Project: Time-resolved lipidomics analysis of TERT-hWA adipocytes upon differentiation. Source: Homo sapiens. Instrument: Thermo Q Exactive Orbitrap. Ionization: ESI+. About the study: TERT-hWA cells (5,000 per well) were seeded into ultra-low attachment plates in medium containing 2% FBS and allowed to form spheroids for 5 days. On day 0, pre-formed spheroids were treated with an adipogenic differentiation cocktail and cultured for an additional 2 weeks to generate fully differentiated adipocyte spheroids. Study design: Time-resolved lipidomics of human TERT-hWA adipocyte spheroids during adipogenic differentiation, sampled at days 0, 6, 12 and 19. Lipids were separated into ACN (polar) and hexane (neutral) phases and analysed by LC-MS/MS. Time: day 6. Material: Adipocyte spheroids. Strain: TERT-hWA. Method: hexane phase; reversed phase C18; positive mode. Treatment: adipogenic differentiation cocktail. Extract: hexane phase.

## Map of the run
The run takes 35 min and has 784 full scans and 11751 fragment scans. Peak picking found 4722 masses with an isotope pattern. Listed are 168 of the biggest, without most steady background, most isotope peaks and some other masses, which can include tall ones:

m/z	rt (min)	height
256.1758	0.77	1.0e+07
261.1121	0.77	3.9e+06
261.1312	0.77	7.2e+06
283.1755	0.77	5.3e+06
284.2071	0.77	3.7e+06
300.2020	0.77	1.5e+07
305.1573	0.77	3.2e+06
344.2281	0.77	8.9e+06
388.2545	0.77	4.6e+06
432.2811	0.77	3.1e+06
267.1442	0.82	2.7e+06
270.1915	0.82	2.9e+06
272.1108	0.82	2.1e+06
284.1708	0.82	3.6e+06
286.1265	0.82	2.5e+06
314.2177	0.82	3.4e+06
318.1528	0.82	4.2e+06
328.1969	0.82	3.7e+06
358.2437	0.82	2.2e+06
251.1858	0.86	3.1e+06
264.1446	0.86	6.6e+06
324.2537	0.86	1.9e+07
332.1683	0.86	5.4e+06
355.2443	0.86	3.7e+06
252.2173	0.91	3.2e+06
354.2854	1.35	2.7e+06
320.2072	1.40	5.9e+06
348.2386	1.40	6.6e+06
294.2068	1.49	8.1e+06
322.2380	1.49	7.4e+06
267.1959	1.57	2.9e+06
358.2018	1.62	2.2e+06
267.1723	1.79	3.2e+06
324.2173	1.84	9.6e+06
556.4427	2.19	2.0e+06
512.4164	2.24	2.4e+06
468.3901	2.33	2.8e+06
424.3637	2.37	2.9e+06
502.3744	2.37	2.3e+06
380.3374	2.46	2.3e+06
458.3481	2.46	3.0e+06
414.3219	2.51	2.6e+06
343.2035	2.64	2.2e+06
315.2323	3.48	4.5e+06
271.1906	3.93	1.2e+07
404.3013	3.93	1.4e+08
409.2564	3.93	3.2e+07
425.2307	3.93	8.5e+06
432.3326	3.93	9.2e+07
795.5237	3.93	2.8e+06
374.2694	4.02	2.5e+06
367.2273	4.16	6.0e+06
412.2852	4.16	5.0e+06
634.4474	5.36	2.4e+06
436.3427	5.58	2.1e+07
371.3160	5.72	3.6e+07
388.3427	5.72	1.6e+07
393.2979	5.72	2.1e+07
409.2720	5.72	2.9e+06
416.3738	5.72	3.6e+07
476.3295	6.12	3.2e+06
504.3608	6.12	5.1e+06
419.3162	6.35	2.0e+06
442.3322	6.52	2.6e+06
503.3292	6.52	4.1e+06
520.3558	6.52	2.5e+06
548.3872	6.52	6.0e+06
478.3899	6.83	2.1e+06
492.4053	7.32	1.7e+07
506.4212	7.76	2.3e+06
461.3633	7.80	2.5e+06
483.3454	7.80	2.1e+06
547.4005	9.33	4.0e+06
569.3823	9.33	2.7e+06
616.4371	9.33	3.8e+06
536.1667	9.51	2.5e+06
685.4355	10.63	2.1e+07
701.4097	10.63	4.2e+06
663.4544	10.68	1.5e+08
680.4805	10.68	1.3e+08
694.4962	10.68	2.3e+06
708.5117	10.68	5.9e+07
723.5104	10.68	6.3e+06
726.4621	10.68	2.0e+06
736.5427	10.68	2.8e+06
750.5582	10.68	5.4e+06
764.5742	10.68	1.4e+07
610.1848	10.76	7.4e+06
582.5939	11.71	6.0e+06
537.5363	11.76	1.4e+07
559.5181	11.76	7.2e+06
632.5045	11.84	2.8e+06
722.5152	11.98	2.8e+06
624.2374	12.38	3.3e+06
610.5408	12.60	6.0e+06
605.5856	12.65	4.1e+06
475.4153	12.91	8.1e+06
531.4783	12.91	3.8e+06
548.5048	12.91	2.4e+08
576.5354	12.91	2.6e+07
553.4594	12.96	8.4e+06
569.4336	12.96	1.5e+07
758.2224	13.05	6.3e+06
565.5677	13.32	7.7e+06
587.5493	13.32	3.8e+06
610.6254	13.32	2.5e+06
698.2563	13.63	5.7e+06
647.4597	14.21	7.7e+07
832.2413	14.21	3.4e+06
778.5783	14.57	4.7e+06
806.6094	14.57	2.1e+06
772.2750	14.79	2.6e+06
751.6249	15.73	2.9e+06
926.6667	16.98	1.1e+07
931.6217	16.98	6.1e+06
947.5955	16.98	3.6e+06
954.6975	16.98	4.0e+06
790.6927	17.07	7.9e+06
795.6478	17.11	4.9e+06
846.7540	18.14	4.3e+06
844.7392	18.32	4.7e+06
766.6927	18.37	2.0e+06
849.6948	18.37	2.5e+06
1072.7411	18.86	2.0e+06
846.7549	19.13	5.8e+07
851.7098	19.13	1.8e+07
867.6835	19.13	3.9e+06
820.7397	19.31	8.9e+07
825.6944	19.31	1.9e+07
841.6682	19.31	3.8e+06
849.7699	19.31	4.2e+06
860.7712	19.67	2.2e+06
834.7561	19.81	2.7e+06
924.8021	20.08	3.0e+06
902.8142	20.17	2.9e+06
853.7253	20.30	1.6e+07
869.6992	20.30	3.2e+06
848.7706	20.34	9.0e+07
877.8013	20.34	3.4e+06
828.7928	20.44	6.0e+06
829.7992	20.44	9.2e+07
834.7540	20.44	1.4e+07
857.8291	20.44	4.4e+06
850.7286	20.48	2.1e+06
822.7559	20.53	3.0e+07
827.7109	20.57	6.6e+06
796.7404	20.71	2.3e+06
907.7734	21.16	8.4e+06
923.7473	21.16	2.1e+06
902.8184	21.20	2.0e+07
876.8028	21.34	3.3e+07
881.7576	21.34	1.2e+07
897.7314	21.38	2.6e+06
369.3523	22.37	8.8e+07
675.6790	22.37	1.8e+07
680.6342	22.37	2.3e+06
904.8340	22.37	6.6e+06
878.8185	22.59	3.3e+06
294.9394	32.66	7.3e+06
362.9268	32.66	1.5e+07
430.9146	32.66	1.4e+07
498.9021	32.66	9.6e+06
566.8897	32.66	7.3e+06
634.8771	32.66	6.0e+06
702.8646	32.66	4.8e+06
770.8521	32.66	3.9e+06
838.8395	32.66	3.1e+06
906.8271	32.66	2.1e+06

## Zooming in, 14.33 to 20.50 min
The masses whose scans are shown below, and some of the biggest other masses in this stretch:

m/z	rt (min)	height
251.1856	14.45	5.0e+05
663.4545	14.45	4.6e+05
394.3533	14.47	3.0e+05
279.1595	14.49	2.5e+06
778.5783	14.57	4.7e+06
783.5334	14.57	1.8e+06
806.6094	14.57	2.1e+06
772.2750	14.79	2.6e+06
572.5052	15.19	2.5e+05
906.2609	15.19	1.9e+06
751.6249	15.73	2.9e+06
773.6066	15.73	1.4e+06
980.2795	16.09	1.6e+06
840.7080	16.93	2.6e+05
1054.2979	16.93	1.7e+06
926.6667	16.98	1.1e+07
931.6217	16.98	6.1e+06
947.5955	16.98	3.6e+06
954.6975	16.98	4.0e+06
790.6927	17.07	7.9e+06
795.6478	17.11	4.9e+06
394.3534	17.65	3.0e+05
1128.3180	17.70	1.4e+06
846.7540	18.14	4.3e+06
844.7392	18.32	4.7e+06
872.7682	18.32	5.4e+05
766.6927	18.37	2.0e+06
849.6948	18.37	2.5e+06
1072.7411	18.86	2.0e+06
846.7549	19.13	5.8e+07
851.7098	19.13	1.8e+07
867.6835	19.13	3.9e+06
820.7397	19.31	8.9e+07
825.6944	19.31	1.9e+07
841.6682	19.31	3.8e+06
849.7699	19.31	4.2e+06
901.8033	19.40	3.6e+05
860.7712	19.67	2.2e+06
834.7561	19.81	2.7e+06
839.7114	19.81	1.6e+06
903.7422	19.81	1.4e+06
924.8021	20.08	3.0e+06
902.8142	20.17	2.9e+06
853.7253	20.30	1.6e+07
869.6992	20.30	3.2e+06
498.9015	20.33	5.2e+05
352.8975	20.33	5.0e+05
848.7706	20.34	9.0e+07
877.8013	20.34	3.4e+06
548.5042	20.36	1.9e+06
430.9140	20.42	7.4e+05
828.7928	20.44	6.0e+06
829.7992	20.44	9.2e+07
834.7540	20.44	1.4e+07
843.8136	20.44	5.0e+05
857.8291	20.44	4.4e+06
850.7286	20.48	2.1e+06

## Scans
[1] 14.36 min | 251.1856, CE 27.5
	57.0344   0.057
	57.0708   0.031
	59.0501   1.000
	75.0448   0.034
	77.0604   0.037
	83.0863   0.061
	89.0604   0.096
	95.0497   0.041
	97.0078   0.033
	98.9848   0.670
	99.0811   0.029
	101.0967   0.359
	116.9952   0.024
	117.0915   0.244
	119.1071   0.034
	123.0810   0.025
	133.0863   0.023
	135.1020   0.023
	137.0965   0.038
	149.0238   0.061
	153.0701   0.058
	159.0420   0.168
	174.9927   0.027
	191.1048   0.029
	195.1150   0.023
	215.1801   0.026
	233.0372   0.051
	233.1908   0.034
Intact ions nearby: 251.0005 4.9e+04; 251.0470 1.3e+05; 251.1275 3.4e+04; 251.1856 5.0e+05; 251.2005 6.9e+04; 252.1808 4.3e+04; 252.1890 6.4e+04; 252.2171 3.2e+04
Likely formula C12H26O5 ([M+H]+, ion C12H27O5+). Class: Organooxygen compounds.
Peaks: 57.0344: C3H5O+ | 59.0501: C3H7O+ | 83.0863: C6H11+ | 89.0604: C4H9O2+ | 95.0497: C6H7O+ | 101.0967: C6H13O+ | 117.0915: C6H13O2+
Chance of each structure for C12H26O5 [M+H]+: 0.31 Tetrapropylene glycol, CC(O)COC(C)COC(C)COC(C)CO | 0.06 1-[2-[2-(2-hydroxypropoxy)propoxy]propoxy]propan-2-ol, CC(O)COCC(C)OCC(C)OCC(C)O | 0.05 3-[3-[3-(3-hydroxypropoxy)propoxy]propoxy]propan-1-ol, OCCCOCCCOCCCOCCCO | 0.03 CC(O)COC(C)COCC(C)OCC(C)O | 0.55 other

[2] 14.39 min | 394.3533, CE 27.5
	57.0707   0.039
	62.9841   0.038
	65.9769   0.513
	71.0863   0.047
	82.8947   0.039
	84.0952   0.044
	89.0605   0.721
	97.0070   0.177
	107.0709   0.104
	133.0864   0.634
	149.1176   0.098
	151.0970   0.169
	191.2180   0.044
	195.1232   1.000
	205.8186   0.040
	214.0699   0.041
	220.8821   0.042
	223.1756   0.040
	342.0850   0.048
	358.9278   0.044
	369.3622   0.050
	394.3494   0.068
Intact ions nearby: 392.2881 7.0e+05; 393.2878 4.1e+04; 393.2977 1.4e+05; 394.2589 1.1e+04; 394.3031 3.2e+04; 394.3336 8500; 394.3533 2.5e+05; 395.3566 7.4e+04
Likely formula C21H44O5 ([M+NH4]+, ion C21H48NO5+). Class: Organooxygen compounds.
Peaks: 71.0863: C5H11+ | 107.0709: C4H11O3+ | 149.1176: C7H17O3+ | 151.0970: C6H15O4+ | 195.1232: C8H19O5+
Chance of each structure for C21H44O5 [M+NH4]+: 0.13 2-[2-[2-(2-tridecoxyethoxy)ethoxy]ethoxy]ethanol, CCCCCCCCCCCCCOCCOCCOCCOCCO | 0.06 2-[2-[2-(2-tridecan-7-yloxyethoxy)ethoxy]ethoxy]ethanol, CCCCCCC(CCCCCC)OCCOCCOCCOCCO | 0.04 CCCCCCCCCCCC(C)OCCOCCOCCOCCO (in silico) | 0.77 other

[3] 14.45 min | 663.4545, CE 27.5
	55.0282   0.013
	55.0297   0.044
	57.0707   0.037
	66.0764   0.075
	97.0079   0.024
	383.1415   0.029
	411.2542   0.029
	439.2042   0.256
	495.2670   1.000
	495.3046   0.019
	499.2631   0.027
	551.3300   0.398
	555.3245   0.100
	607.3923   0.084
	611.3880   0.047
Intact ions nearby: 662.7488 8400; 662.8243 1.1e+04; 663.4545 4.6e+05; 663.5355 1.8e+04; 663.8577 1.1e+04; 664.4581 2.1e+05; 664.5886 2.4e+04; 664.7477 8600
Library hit: Tris(2,4-di-tert-butylphenyl)phosphate; C42H63O4P; [M+H]+; CC(C)(C)c1ccc(OP(=O)(Oc2ccc(C(C)(C)C)cc2C(C)(C)C)Oc2ccc(C(C)(C)C)cc2C(C)(C)C)c(C(C)(C)C)c1.
Peaks: 383.1415: C22H24O4P+ | 439.2042: C26H32O4P+ | 495.2670: C30H40O4P+ | 551.3300: C34H48O4P+ | 607.3923: C38H56O4P+

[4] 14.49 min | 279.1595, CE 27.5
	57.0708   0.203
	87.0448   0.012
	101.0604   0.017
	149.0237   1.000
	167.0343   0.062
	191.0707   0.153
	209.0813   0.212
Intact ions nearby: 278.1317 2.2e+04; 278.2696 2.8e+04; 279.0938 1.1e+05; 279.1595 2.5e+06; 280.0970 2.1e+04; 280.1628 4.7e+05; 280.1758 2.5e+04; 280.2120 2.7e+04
Likely formula C16H22O4 ([M+H]+, ion C16H23O4+). Class: Benzene and substituted derivatives.
Peaks: 57.0708: C4H9+ | 149.0237: C8H5O3+ | 167.0343: C8H7O4+ | 191.0707: C11H11O3+ | 209.0813: C11H13O4+
Chance of each structure for C16H22O4 [M+H]+: 0.06 2-O-pentan-2-yl 1-O-propyl benzene-1,2-dicarboxylate, CCCOC(=O)c1ccccc1C(=O)OC(C)CCC | 0.04 Dibutyl phthalate, CCCCOC(=O)c1ccccc1C(=O)OCCCC | 0.03 Diisobutyl phthalate, CC(C)COC(=O)c1ccccc1C(=O)OCC(C)C | 0.87 other

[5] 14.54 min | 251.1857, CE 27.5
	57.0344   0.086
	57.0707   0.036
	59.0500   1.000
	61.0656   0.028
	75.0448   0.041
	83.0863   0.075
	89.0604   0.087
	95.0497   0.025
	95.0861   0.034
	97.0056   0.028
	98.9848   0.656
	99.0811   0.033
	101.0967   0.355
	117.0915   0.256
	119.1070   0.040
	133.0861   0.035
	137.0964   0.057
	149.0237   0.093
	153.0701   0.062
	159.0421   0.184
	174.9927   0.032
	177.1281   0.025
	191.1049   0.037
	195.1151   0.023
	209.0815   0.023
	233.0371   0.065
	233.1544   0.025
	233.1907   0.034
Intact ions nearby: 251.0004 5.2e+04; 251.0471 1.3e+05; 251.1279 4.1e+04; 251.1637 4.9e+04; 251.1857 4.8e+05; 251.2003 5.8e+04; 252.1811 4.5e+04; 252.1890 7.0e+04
Likely formula C12H26O5 ([M+H]+, ion C12H27O5+).
Peaks: 57.0344: C3H5O+ | 59.0500: C3H7O+ | 75.0448: C3H7O2+ | 83.0863: C6H11+ | 89.0604: C4H9O2+ | 101.0967: C6H13O+ | 117.0915: C6H13O2+ | 119.1070: C6H15O2+ | 137.0964: C9H13O+
Chance of each structure for C12H26O5 [M+H]+: 0.31 Tetrapropylene glycol, CC(O)COC(C)COC(C)COC(C)CO | 0.06 1-[2-[2-(2-hydroxypropoxy)propoxy]propoxy]propan-2-ol, CC(O)COCC(C)OCC(C)OCC(C)O | 0.05 3-[3-[3-(3-hydroxypropoxy)propoxy]propoxy]propan-1-ol, OCCCOCCCOCCCOCCCO | 0.03 CC(O)COC(C)COCC(C)OCC(C)O | 0.55 other

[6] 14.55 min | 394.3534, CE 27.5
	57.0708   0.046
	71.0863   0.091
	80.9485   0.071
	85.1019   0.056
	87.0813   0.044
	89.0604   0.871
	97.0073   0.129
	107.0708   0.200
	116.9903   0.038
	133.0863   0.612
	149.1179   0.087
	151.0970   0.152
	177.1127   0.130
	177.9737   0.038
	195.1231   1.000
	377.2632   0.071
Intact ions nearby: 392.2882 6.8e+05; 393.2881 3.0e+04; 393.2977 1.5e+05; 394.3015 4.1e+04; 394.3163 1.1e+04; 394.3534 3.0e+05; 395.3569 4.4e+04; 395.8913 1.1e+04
Likely formula C21H44O5 ([M+NH4]+, ion C21H48NO5+). Class: Organooxygen compounds.
Peaks: 57.0708: C4H9+ | 71.0863: C5H11+ | 85.1019: C6H13+ | 87.0813: C5H11O+ | 107.0708: C4H11O3+ | 149.1179: C7H17O3+ | 151.0970: C6H15O4+ | 195.1231: C8H19O5+
Chance of each structure for C21H44O5 [M+NH4]+: 0.13 2-[2-[2-(2-tridecoxyethoxy)ethoxy]ethoxy]ethanol, CCCCCCCCCCCCCOCCOCCOCCOCCO | 0.06 2-[2-[2-(2-tridecan-7-yloxyethoxy)ethoxy]ethoxy]ethanol, CCCCCCC(CCCCCC)OCCOCCOCCOCCO | 0.04 CCCCCCCCCCCC(C)OCCOCCOCCOCCO (in silico) | 0.77 other

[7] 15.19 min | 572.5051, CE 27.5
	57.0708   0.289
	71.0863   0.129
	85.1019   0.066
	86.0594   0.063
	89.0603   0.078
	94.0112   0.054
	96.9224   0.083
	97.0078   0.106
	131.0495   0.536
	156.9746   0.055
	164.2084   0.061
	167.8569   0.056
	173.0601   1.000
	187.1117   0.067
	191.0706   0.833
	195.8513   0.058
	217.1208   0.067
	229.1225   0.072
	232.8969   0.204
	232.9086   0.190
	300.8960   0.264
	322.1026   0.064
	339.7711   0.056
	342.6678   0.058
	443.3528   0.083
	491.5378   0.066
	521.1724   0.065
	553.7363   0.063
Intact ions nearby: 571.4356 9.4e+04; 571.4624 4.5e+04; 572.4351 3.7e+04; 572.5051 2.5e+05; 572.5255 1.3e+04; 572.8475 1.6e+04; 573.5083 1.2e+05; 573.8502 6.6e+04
Low-mass fragments fit 89.0603 C4H9O2+, 85.1019 C6H13+, 71.0863 C5H11+. Formula: undetermined. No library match.

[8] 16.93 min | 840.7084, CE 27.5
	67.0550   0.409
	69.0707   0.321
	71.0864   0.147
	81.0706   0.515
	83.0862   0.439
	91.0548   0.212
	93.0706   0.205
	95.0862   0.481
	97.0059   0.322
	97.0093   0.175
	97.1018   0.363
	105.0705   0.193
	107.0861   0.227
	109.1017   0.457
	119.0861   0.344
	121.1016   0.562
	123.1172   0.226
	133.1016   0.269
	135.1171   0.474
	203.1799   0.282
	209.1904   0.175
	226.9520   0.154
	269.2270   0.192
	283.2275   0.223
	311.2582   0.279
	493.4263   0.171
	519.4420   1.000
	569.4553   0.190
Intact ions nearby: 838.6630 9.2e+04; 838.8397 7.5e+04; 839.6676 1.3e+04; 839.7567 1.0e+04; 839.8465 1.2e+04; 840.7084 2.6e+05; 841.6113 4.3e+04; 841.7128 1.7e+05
Likely formula C53H90O6 ([M+NH4]+, ion C53H94NO6+).
Peaks: 67.0550: C5H7+ | 69.0707: C5H9+ | 71.0864: C5H11+ | 81.0706: C6H9+ | 83.0862: C6H11+ | 91.0548: C7H7+ | 93.0706: C7H9+ | 95.0862: C7H11+ | 97.1018: C7H13+ | 105.0705: C8H9+ | 107.0861: C8H11+ | 109.1017: C8H13+ | 119.0861: C9H11+ | 121.1016: C9H13+ | 123.1172: C9H15+ | 133.1016: C10H13+ | 135.1171: C10H15+ | 203.1799: C15H23+ | 209.1904: C14H25O+ | 269.2270: C20H29+ | 283.2275: C17H31O3+ | 493.4263: C31H57O4+ | 519.4420: C33H59O4+

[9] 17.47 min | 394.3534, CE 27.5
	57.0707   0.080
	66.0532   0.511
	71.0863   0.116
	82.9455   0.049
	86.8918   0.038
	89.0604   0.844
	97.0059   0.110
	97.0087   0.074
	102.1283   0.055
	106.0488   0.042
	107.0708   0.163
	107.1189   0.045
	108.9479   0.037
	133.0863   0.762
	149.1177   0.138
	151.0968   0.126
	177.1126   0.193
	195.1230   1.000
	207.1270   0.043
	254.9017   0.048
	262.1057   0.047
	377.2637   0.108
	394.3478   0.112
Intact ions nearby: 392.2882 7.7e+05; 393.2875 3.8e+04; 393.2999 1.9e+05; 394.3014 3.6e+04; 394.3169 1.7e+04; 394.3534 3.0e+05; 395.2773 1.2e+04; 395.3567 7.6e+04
Likely formula C21H44O5 ([M+NH4]+, ion C21H48NO5+). Class: Organooxygen compounds.
Peaks: 57.0707: C4H9+ | 71.0863: C5H11+ | 107.0708: C4H11O3+ | 149.1177: C7H17O3+ | 151.0968: C6H15O4+ | 195.1230: C8H19O5+
Chance of each structure for C21H44O5 [M+NH4]+: 0.23 2-[2-[2-(2-tridecoxyethoxy)ethoxy]ethoxy]ethanol, CCCCCCCCCCCCCOCCOCCOCCOCCO | 0.04 CCCCCCCCCCCC(C)OCCOCCOCCOCCO (in silico) | 0.73 other

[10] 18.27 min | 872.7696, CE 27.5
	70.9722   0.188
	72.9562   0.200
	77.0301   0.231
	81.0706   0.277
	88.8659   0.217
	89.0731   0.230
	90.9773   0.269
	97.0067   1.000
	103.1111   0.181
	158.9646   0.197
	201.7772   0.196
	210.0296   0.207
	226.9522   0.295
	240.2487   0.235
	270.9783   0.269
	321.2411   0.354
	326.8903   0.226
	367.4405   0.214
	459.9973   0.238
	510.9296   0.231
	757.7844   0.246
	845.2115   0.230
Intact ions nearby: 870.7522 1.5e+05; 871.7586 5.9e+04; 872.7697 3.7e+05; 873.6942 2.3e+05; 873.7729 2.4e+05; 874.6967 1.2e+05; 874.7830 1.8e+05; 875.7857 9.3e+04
Best ion formula, uncertain: C55H102NO6+. This scan alone may not settle the call. Some main peaks are unassigned, so the spectrum may be mixed.

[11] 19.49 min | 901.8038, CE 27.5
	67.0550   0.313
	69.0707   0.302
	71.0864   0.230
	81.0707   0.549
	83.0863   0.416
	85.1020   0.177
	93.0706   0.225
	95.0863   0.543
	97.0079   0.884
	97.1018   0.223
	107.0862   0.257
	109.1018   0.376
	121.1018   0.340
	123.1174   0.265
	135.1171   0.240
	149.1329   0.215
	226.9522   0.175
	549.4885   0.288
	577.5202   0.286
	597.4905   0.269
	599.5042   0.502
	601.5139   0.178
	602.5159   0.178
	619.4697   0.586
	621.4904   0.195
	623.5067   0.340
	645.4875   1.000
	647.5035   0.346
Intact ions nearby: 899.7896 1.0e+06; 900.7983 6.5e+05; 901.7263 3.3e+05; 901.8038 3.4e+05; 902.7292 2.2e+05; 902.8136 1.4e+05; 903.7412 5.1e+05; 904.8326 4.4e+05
Best ion formula, uncertain: C57H106NO6+. The selected precursor is its M+1 isotope peak.

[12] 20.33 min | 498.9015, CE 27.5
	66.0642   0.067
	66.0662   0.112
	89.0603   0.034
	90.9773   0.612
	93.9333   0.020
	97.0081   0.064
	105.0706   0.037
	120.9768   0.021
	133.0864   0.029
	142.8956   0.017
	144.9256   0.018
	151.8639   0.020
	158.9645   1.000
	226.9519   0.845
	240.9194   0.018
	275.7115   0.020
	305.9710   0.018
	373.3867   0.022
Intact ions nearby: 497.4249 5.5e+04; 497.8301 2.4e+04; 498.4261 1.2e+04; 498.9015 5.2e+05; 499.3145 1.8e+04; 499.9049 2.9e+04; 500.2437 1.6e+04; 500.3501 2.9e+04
Reads as salt cluster ion.

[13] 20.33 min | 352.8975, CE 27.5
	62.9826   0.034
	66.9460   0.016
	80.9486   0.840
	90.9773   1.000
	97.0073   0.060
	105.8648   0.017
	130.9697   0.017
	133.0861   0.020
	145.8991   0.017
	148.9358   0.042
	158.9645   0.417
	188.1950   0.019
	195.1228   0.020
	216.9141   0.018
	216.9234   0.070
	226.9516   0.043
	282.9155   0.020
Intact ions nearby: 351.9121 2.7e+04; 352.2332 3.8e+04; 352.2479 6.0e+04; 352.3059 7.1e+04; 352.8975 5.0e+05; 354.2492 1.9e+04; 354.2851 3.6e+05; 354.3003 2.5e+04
Reads as inorganic or metal-containing ion.

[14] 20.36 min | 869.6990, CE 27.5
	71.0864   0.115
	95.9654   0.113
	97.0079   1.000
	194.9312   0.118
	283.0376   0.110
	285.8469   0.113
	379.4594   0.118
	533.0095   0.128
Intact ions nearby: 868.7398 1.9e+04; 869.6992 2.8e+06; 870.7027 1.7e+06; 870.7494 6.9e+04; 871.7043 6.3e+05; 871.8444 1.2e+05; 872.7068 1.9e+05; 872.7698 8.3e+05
Ion formula C53H98KO6+; adduct and structure open. This ion alone may not settle the call. Some main peaks are unassigned, so the spectrum may be mixed.

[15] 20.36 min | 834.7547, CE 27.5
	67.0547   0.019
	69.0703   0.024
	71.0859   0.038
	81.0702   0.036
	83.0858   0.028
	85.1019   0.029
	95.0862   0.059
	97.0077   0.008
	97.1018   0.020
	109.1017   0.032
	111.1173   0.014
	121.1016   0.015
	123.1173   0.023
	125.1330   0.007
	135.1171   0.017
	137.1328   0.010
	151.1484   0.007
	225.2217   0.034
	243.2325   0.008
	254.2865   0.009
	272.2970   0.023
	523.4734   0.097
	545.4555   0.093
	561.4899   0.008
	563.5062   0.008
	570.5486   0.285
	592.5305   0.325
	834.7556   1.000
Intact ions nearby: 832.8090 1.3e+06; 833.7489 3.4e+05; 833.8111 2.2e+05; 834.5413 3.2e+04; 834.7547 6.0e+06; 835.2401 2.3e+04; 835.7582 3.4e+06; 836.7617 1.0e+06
Best ion formula, uncertain: C52H100NO6+.
Peaks: 67.0547: C5H7+ | 69.0703: C5H9+ | 71.0859: C5H11+ | 81.0702: C6H9+ | 83.0858: C6H11+ | 85.1019: C6H13+ | 95.0862: C7H11+ | 97.1018: C7H13+ | 109.1017: C8H13+ | 111.1173: C8H15+ | 121.1016: C9H13+ | 123.1173: C9H15+ | 135.1171: C10H15+ | 225.2217: C15H29O+ | 523.4734: C33H63O4+ | 570.5486: C35H72NO4+ | 834.7556: precursor

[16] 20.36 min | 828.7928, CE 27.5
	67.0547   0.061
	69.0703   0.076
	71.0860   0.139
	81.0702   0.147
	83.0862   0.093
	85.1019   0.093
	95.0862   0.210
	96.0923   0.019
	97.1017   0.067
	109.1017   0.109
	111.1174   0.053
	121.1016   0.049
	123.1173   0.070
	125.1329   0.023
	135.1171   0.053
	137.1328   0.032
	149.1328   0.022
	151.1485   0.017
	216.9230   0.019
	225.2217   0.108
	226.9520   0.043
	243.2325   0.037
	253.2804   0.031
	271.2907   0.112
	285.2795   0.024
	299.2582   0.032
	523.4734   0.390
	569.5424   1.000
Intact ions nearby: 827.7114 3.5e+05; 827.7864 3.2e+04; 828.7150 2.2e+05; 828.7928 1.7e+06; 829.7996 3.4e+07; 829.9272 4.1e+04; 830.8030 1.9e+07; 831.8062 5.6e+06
Low-mass fragments fit 135.1171 C10H15+, 123.1173 C9H15+, 111.1174 C8H15+, 109.1017 C8H13+, 97.1017 C7H13+, 95.0862 C7H11+, 85.1019 C6H13+, 83.0862 C6H11+, 81.0702 C6H9+, 71.0860 C5H11+, 69.0703 C5H9+, 67.0547 C5H7+. Formula: undetermined. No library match.

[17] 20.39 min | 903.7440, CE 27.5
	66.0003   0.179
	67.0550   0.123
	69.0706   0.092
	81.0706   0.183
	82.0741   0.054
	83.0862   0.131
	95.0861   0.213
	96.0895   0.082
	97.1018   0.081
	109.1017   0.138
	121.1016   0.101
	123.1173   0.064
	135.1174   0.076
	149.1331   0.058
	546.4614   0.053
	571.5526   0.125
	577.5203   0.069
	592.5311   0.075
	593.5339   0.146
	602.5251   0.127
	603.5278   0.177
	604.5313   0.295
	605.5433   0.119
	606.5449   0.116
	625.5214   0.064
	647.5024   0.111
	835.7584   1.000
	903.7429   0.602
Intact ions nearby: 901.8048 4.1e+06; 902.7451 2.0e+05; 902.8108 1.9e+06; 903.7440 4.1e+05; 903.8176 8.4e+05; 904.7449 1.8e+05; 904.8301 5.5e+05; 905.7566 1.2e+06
Likely formula C57H100O6 ([M+Na]+, ion C57H100NaO6+). Class: Glycerolipids. This scan alone may not settle the call. The spectrum may be mixed.
Peaks: 67.0550: C5H7+ | 69.0706: C5H9+ | 81.0706: C6H9+ | 83.0862: C6H11+ | 95.0861: C7H11+ | 97.1018: C7H13+ | 109.1017: C8H13+ | 121.1016: C9H13+ | 123.1173: C9H15+ | 135.1174: C10H15+ | 149.1331: C11H17+ | 625.5214: C41H69O4+ | 647.5024: C41H68NaO4+ | 835.7584: C56H99O4+ | 903.7429: precursor

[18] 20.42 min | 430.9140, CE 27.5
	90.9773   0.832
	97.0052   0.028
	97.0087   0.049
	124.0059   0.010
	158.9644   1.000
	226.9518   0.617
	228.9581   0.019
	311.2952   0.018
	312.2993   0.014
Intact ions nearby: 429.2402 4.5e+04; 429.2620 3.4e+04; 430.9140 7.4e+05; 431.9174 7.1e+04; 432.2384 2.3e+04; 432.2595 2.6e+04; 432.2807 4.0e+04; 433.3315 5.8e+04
Reads as salt cluster ion.

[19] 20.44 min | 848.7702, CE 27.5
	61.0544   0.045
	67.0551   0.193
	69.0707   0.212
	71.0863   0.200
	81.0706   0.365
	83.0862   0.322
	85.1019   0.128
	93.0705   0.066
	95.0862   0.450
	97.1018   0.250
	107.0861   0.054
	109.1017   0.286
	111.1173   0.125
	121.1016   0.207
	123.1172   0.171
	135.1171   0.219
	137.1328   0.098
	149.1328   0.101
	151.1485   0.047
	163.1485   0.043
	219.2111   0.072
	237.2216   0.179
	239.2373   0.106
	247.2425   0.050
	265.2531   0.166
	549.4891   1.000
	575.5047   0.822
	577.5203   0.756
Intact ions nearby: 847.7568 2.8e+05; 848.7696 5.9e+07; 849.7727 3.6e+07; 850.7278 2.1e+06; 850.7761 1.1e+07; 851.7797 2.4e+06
Comes out with scan 14, and the two masses fit one molecule, C53H98O6, as [M+K]+ there and [M+NH4]+ here. Lipid: TG 50:2 (C53H98O6, [M+NH4]+).
Peaks: 67.0551: C5H7+ | 69.0707: C5H9+ | 71.0863: C5H11+ | 81.0706: C6H9+ | 83.0862: C6H11+ | 85.1019: C6H13+ | 93.0705: C7H9+ | 95.0862: C7H11+ | 97.1018: C7H13+ | 107.0861: C8H11+ | 109.1017: C8H13+ | 111.1173: C8H15+ | 121.1016: C9H13+ | 123.1172: C9H15+ | 135.1171: C10H15+ | 137.1328: C10H17+ | 149.1328: C11H17+ | 151.1485: C11H19+ | 163.1485: C12H19+ | 219.2111: C16H27+ | 237.2216: C16H29O+ | 239.2373: C16H31O+ | 247.2425: C18H31+ | 265.2531: C18H33O+ | 549.4891: C35H65O4+ | 575.5047: C37H67O4+ | 577.5203: C37H69O4+

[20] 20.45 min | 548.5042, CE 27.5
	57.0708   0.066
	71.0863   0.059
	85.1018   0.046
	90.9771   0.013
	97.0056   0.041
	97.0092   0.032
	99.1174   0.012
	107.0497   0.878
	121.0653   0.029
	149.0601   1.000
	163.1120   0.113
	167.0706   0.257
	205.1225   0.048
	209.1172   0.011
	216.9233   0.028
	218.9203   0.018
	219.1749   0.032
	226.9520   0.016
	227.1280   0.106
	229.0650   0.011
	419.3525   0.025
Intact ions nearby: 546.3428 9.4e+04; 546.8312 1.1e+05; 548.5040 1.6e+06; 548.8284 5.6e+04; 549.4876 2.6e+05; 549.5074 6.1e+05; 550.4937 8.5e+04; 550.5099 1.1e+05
[M+NH4]+ of C35H62O3; probably Irganox 1076, CCCCCCCCCCCCCCCCCCOC(=O)CCc1cc(C(C)(C)C)c(O)c(C(C)(C)C)c1 or a near isomer.
Peaks: 57.0708: C4H9+ | 71.0863: C5H11+ | 85.1018: C6H13+ | 107.0497: C7H7O+ | 149.0601: C9H9O2+ | 163.1120: C11H15O+ | 167.0706: C9H11O3+ | 205.1225: C13H17O2+

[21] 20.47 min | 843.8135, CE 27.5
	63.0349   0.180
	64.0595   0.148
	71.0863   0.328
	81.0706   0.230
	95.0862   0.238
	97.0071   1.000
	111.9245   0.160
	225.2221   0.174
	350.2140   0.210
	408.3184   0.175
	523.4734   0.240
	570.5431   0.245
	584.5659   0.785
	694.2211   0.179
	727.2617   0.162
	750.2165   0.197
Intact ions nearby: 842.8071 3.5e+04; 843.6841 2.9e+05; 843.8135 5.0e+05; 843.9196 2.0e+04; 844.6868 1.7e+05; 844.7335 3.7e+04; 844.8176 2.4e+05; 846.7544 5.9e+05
Low-mass fragments fit 95.0862 C7H11+, 81.0706 C6H9+, 71.0863 C5H11+. Formula: undetermined. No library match.

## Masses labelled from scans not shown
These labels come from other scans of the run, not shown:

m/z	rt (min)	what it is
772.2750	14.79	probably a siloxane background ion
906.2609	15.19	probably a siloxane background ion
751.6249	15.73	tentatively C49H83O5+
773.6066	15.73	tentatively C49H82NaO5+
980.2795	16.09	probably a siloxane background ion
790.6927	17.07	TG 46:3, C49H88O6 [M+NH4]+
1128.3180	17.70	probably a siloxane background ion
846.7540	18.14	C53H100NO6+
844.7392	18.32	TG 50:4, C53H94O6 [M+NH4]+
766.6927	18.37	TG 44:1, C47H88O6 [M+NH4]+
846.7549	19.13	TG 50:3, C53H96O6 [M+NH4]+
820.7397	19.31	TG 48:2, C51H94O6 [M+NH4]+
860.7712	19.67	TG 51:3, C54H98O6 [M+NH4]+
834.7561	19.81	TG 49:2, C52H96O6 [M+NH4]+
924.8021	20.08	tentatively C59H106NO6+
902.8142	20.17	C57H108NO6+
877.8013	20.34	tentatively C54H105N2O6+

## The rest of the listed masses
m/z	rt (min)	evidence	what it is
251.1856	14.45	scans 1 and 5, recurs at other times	probably C12H26O5 [M+H]+ (perhaps background, or a peak's tail)
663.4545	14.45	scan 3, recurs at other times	putatively Tris(2,4-di-tert-butylphenyl)phosphate, C42H63O4P [M+H]+, usually a lab contaminant (perhaps background, or a peak's tail)
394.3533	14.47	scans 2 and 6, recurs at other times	probably C21H44O5 [M+NH4]+ (perhaps background, or a peak's tail)
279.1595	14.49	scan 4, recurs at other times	probably C16H22O4 [M+H]+ (perhaps background, or a peak's tail)
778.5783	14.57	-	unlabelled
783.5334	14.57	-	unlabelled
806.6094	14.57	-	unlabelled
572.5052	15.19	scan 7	unlabelled
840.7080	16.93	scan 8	probably C53H90O6 [M+NH4]+
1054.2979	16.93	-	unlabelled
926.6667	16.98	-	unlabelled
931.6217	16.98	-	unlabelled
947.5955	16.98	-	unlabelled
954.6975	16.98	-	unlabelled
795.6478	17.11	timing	probably [M+Na]+ of the molecule that gives 790.6927 (TG 46:3)
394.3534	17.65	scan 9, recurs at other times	probably C21H44O5 [M+NH4]+ (perhaps background, or a peak's tail)
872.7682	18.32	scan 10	tentatively C55H102NO6+ (the spectrum may be mixed)
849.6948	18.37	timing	probably [M+Na]+ of the molecule that gives 844.7392 (TG 50:4)
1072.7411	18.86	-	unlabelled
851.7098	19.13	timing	probably [M+Na]+ of the molecule that gives 846.7549 (TG 50:3)
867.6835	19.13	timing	probably [M+K]+ of the molecule that gives 846.7549 (TG 50:3)
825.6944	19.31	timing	probably [M+Na]+ of the molecule that gives 820.7397 (TG 48:2)
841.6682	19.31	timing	probably [M+K]+ of the molecule that gives 820.7397 (TG 48:2)
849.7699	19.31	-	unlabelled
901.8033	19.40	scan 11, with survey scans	probably an isotope peak of 900.7982
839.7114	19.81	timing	probably [M+Na]+ of the molecule that gives 834.7561 (TG 49:2)
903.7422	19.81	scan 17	probably C57H100O6 [M+Na]+ (the spectrum may be mixed)
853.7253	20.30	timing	probably [M+Na]+ of the molecule that gives 848.7706 (TG 50:2)
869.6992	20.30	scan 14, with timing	probably [M+K]+ of the molecule that gives 848.7706 (TG 50:2)
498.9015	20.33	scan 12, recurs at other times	probably a salt cluster ion (perhaps background, or a peak's tail)
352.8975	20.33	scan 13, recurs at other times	probably an inorganic or metal-containing ion (perhaps background, or a peak's tail)
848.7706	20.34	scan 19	TG 50:2, C53H98O6 [M+NH4]+
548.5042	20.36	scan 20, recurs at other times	likely Irganox 1076 or an isomer, C35H62O3 [M+NH4]+, usually a lab contaminant (perhaps background, or a peak's tail)
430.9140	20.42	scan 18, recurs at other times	probably a salt cluster ion (perhaps background, or a peak's tail)
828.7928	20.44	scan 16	unlabelled
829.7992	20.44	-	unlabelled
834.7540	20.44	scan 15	tentatively C52H100NO6+
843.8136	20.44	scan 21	unlabelled
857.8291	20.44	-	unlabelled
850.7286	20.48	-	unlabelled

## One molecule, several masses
- At 17.07 min, 2 masses probably come from one molecule, TG 46:3 (C49H88O6): 790.6927 [M+NH4]+ and 795.6478 [M+Na]+.
- At 18.32 min, 2 masses probably come from one molecule, TG 50:4 (C53H94O6): 844.7392 [M+NH4]+ and 849.6948 [M+Na]+.
- At 19.13 min, 3 masses probably come from one molecule, TG 50:3 (C53H96O6): 846.7549 [M+NH4]+, 851.7098 [M+Na]+ and 867.6835 [M+K]+.
- At 19.31 min, 3 masses probably come from one molecule, TG 48:2 (C51H94O6): 820.7397 [M+NH4]+, 825.6944 [M+Na]+ and 841.6682 [M+K]+.
- At 19.81 min, 2 masses probably come from one molecule, TG 49:2 (C52H96O6): 834.7561 [M+NH4]+ and 839.7114 [M+Na]+.
- At 20.34 min, 3 masses probably come from one molecule, TG 50:2 (C53H98O6): 848.7706 [M+NH4]+, 853.7253 [M+Na]+ and 869.6992 [M+K]+.